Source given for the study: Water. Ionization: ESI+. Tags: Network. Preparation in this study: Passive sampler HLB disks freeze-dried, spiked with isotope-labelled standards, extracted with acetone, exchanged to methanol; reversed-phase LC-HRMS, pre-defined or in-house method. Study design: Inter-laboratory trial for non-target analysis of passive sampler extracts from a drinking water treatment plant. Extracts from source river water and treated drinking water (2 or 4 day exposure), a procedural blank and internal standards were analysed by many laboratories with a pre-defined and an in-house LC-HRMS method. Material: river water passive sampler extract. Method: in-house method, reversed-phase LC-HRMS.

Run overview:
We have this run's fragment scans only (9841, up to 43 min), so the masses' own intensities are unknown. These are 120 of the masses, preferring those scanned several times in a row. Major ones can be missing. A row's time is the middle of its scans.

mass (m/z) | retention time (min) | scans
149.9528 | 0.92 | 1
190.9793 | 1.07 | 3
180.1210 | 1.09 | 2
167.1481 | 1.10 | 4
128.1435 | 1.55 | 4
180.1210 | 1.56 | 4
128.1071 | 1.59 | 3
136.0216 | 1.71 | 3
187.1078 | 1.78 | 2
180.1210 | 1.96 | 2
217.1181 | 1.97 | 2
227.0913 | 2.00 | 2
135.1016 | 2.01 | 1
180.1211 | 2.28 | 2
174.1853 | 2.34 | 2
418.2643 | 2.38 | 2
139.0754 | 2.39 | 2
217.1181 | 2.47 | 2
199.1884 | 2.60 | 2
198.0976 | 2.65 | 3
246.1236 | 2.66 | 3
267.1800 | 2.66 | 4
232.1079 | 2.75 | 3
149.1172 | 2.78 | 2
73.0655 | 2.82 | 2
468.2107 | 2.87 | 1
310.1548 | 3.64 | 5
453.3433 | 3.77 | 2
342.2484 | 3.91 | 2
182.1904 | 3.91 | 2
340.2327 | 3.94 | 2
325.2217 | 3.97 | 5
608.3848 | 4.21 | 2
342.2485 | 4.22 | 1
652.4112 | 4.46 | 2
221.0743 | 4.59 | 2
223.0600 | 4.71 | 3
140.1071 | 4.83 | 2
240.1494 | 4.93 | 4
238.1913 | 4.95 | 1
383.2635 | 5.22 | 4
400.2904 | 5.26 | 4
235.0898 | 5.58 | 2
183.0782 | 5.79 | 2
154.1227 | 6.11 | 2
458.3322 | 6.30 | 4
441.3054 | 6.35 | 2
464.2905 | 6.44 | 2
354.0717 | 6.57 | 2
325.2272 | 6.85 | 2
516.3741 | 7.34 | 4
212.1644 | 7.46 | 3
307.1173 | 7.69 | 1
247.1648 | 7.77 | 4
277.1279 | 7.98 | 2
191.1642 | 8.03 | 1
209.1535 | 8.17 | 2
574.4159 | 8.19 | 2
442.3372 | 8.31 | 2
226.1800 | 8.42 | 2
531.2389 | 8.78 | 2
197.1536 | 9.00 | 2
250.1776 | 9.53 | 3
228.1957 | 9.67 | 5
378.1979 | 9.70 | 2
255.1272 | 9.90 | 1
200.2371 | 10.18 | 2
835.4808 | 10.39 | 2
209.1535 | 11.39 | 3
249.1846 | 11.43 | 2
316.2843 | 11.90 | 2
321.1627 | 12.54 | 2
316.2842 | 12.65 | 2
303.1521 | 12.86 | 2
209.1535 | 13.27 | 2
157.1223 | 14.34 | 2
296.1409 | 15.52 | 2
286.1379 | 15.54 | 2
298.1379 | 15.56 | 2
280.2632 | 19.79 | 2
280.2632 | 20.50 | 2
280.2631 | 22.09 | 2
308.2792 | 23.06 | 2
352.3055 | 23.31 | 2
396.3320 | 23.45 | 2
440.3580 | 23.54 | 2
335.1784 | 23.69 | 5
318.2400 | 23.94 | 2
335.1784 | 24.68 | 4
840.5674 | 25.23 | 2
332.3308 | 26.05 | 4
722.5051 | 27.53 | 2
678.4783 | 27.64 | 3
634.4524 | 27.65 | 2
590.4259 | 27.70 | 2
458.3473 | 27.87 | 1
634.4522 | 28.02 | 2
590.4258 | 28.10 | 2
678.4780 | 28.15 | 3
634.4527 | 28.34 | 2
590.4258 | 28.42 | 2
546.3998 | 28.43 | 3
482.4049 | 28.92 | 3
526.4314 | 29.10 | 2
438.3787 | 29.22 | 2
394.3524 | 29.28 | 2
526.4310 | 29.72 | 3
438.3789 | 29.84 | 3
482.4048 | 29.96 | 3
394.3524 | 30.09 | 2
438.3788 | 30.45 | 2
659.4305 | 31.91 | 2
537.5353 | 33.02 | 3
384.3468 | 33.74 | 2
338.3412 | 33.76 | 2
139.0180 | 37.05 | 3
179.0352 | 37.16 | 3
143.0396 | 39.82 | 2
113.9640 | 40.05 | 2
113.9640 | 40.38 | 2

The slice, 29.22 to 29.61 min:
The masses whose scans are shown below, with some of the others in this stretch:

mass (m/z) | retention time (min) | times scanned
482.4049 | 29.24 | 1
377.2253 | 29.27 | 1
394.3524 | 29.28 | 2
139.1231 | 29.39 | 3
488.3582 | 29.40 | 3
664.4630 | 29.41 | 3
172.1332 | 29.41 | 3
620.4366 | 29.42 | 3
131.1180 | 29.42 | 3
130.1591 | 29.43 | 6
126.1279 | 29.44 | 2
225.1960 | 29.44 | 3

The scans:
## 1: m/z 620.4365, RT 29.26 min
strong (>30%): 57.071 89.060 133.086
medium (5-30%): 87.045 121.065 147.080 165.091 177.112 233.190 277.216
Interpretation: Peaks explained: 277.216 C18H29O2+, 233.190 C16H25O+, 133.086 C6H13O3+, 121.065 C8H9O+, 89.060 C4H9O2+, 57.071 C4H9+. Likely formula C32H58O10 ([M+NH4]+, ion C32H62NO10+).
Candidates for C32H58O10 [M+NH4]+, with the chance of each:
  Igepal CA, CC(C)(C)CC(C)(C)c1ccc(OCCOCCOCCOCCOCCOCCOCCOCCOCCO)cc1, p=0.48
  CCCCCCCCc1ccc(OCCOCCOCCOCCOCCOCCOCCOCCOCCO)cc1, p=0.10
  not listed, p=0.42

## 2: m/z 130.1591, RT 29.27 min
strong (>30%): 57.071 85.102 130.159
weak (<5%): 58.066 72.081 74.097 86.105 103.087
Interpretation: Composition C8H20N+; not identified further. Likely class: Organonitrogen compounds. Possibly formed in the source.

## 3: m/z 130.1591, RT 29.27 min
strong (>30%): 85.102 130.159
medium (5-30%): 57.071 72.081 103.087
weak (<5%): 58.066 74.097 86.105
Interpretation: Assigned product ions: 85.102 C6H13+, 72.081 C4H10N+, 58.066 C3H8N+, 57.071 C4H9+. Composition C8H20N+; not identified further. Likely class: Organonitrogen compounds. Possibly formed in the source.

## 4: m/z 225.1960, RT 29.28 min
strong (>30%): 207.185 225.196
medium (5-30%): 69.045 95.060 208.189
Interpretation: Likely formula C13H24N2O ([M+H]+, ion C13H25N2O+).
Candidates for C13H24N2O [M+H]+, with the chance of each:
  1-(1H-imidazol-2-yl)decan-1-ol, CCCCCCCCCC(O)c1ncc[nH]1, p=0.36
  1-(1H-imidazol-2-yl)decan-2-ol, CCCCCCCCC(O)Cc1ncc[nH]1, p=0.12
  CCCCCCCCCC(O)c1cnc[nH]1 (in silico), p=0.04
  not listed, p=0.48

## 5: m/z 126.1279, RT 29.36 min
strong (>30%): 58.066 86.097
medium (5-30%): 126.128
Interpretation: Composition C8H16N+; not identified further. Possibly formed in the source.

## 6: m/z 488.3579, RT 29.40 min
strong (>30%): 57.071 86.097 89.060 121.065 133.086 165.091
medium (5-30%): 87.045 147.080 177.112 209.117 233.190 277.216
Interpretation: Assigned ions: 233.190 C16H25O+, 165.091 C10H13O2+, 121.065 C8H9O+, 57.071 C4H9+. Composition C26H50NO7+; not identified further. Likely class: Benzene and substituted derivatives.

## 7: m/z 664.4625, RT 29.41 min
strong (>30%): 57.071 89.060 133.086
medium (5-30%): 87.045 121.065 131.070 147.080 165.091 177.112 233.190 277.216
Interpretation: Assigned ions: 277.216 C18H29O2+, 233.190 C16H25O+, 133.086 C6H13O3+, 89.060 C4H9O2+, 87.045 C4H7O2+, 57.071 C4H9+. Likely formula C34H62O11 ([M+NH4]+, ion C34H66NO11+).
Candidates for C34H62O11 [M+NH4]+, with the chance of each:
  Oxtoxynol-10, CC(C)(C)CC(C)(C)c1ccc(OCCOCCOCCOCCOCCOCCOCCOCCOCCOCCO)cc1, p=0.48
  CCCCCCCCc1ccc(OCCOCCOCCOCCOCCOCCOCCOCCOCCOCCO)cc1, p=0.10
  not listed, p=0.42

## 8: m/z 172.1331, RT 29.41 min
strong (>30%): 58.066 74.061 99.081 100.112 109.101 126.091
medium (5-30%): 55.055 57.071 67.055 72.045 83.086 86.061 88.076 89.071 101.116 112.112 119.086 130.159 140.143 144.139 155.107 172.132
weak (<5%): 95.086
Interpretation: Composition C9H18NO2+; not identified further.

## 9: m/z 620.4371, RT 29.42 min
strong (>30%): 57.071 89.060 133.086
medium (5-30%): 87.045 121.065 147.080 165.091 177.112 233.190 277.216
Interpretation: Fragment formulas: 277.216 C18H29O2+, 133.086 C6H13O3+, 89.060 C4H9O2+, 57.071 C4H9+. Likely formula C32H58O10 ([M+NH4]+, ion C32H62NO10+).
Candidates for C32H58O10 [M+NH4]+, with the chance of each:
  Igepal CA, CC(C)(C)CC(C)(C)c1ccc(OCCOCCOCCOCCOCCOCCOCCOCCOCCO)cc1, p=0.48
  CCCCCCCCc1ccc(OCCOCCOCCOCCOCCOCCOCCOCCOCCO)cc1, p=0.10
  not listed, p=0.42

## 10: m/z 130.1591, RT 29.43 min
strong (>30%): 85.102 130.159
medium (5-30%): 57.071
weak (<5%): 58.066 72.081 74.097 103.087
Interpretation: Composition C8H20N+; not identified further. Likely class: Organonitrogen compounds.

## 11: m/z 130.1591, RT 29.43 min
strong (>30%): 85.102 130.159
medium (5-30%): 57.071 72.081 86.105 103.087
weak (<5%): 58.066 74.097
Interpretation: Composition C8H20N+; not identified further. Likely class: Organonitrogen compounds. Possibly formed in the source.

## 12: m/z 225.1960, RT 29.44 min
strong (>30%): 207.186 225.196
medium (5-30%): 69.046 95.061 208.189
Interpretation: Assigned product ions: 207.186 C13H23N2+, 95.061 C5H7N2+, 69.046 C3H5N2+. Likely formula C13H24N2O ([M+H]+, ion C13H25N2O+).
Candidates for C13H24N2O [M+H]+, with the chance of each:
  1-(1H-imidazol-2-yl)decan-1-ol, CCCCCCCCCC(O)c1ncc[nH]1, p=0.36
  1-(1H-imidazol-2-yl)decan-2-ol, CCCCCCCCC(O)Cc1ncc[nH]1, p=0.12
  CCCCCCCCCC(O)c1cnc[nH]1 (in silico), p=0.04
  not listed, p=0.48

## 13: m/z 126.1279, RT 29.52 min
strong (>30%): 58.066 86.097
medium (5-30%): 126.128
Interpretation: Composition C8H16N+; not identified further. Possibly formed in the source.

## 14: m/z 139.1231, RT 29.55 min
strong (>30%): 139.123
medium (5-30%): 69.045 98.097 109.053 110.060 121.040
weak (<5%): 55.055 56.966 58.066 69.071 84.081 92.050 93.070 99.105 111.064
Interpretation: Tentative composition C8H15N2+. This spectrum alone may not be enough to confirm it.

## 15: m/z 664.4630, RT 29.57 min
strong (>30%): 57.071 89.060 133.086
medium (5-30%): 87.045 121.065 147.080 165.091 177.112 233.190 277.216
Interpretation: Likely formula C34H62O11 ([M+NH4]+, ion C34H66NO11+).
Candidates for C34H62O11 [M+NH4]+, with the chance of each:
  Oxtoxynol-10, CC(C)(C)CC(C)(C)c1ccc(OCCOCCOCCOCCOCCOCCOCCOCCOCCOCCO)cc1, p=0.48
  CCCCCCCCc1ccc(OCCOCCOCCOCCOCCOCCOCCOCCOCCOCCO)cc1, p=0.10
  not listed, p=0.42

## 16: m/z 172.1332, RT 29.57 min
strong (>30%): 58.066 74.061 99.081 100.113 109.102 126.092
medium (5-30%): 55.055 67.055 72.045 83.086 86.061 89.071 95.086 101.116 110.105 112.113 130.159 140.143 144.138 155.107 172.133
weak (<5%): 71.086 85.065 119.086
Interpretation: Composition C9H18NO2+; not identified further.

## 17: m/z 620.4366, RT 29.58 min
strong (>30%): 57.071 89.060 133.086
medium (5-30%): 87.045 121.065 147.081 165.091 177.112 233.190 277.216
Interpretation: Peaks explained: 89.060 C4H9O2+, 57.071 C4H9+. Likely formula C32H58O10 ([M+NH4]+, ion C32H62NO10+).
Candidates for C32H58O10 [M+NH4]+, with the chance of each:
  Igepal CA, CC(C)(C)CC(C)(C)c1ccc(OCCOCCOCCOCCOCCOCCOCCOCCOCCO)cc1, p=0.48
  CCCCCCCCc1ccc(OCCOCCOCCOCCOCCOCCOCCOCCOCCO)cc1, p=0.10
  not listed, p=0.42

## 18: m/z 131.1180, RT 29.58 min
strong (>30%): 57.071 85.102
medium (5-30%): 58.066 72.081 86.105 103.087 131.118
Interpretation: Tentative composition C6H15N2O+. This spectrum alone may not be enough to confirm it.

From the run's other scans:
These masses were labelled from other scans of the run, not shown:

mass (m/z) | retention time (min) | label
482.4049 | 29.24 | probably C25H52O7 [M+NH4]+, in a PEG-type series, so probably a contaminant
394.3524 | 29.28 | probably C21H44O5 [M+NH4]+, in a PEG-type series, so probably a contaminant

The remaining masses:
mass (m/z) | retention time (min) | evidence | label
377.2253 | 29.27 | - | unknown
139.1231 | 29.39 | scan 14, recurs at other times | tentatively C8H15N2+ (perhaps background, or a peak's tail)
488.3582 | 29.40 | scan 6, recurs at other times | C26H50NO7+ (perhaps background, or a peak's tail)
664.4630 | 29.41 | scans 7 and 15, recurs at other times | probably C34H62O11 [M+NH4]+ (perhaps background, or a peak's tail)
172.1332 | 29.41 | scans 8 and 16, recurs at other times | C9H18NO2+ (perhaps background, or a peak's tail)
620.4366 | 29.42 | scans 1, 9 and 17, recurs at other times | probably C32H58O10 [M+NH4]+ (perhaps background, or a peak's tail)
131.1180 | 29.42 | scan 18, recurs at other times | tentatively C6H15N2O+ (perhaps background, or a peak's tail)
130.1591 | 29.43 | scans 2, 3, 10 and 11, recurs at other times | C8H20N+ (perhaps background, or a peak's tail)
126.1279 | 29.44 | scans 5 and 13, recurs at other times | probably C8H16N+ (perhaps background, or a peak's tail)
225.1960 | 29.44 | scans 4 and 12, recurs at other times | probably C13H24N2O [M+H]+ (perhaps background, or a peak's tail)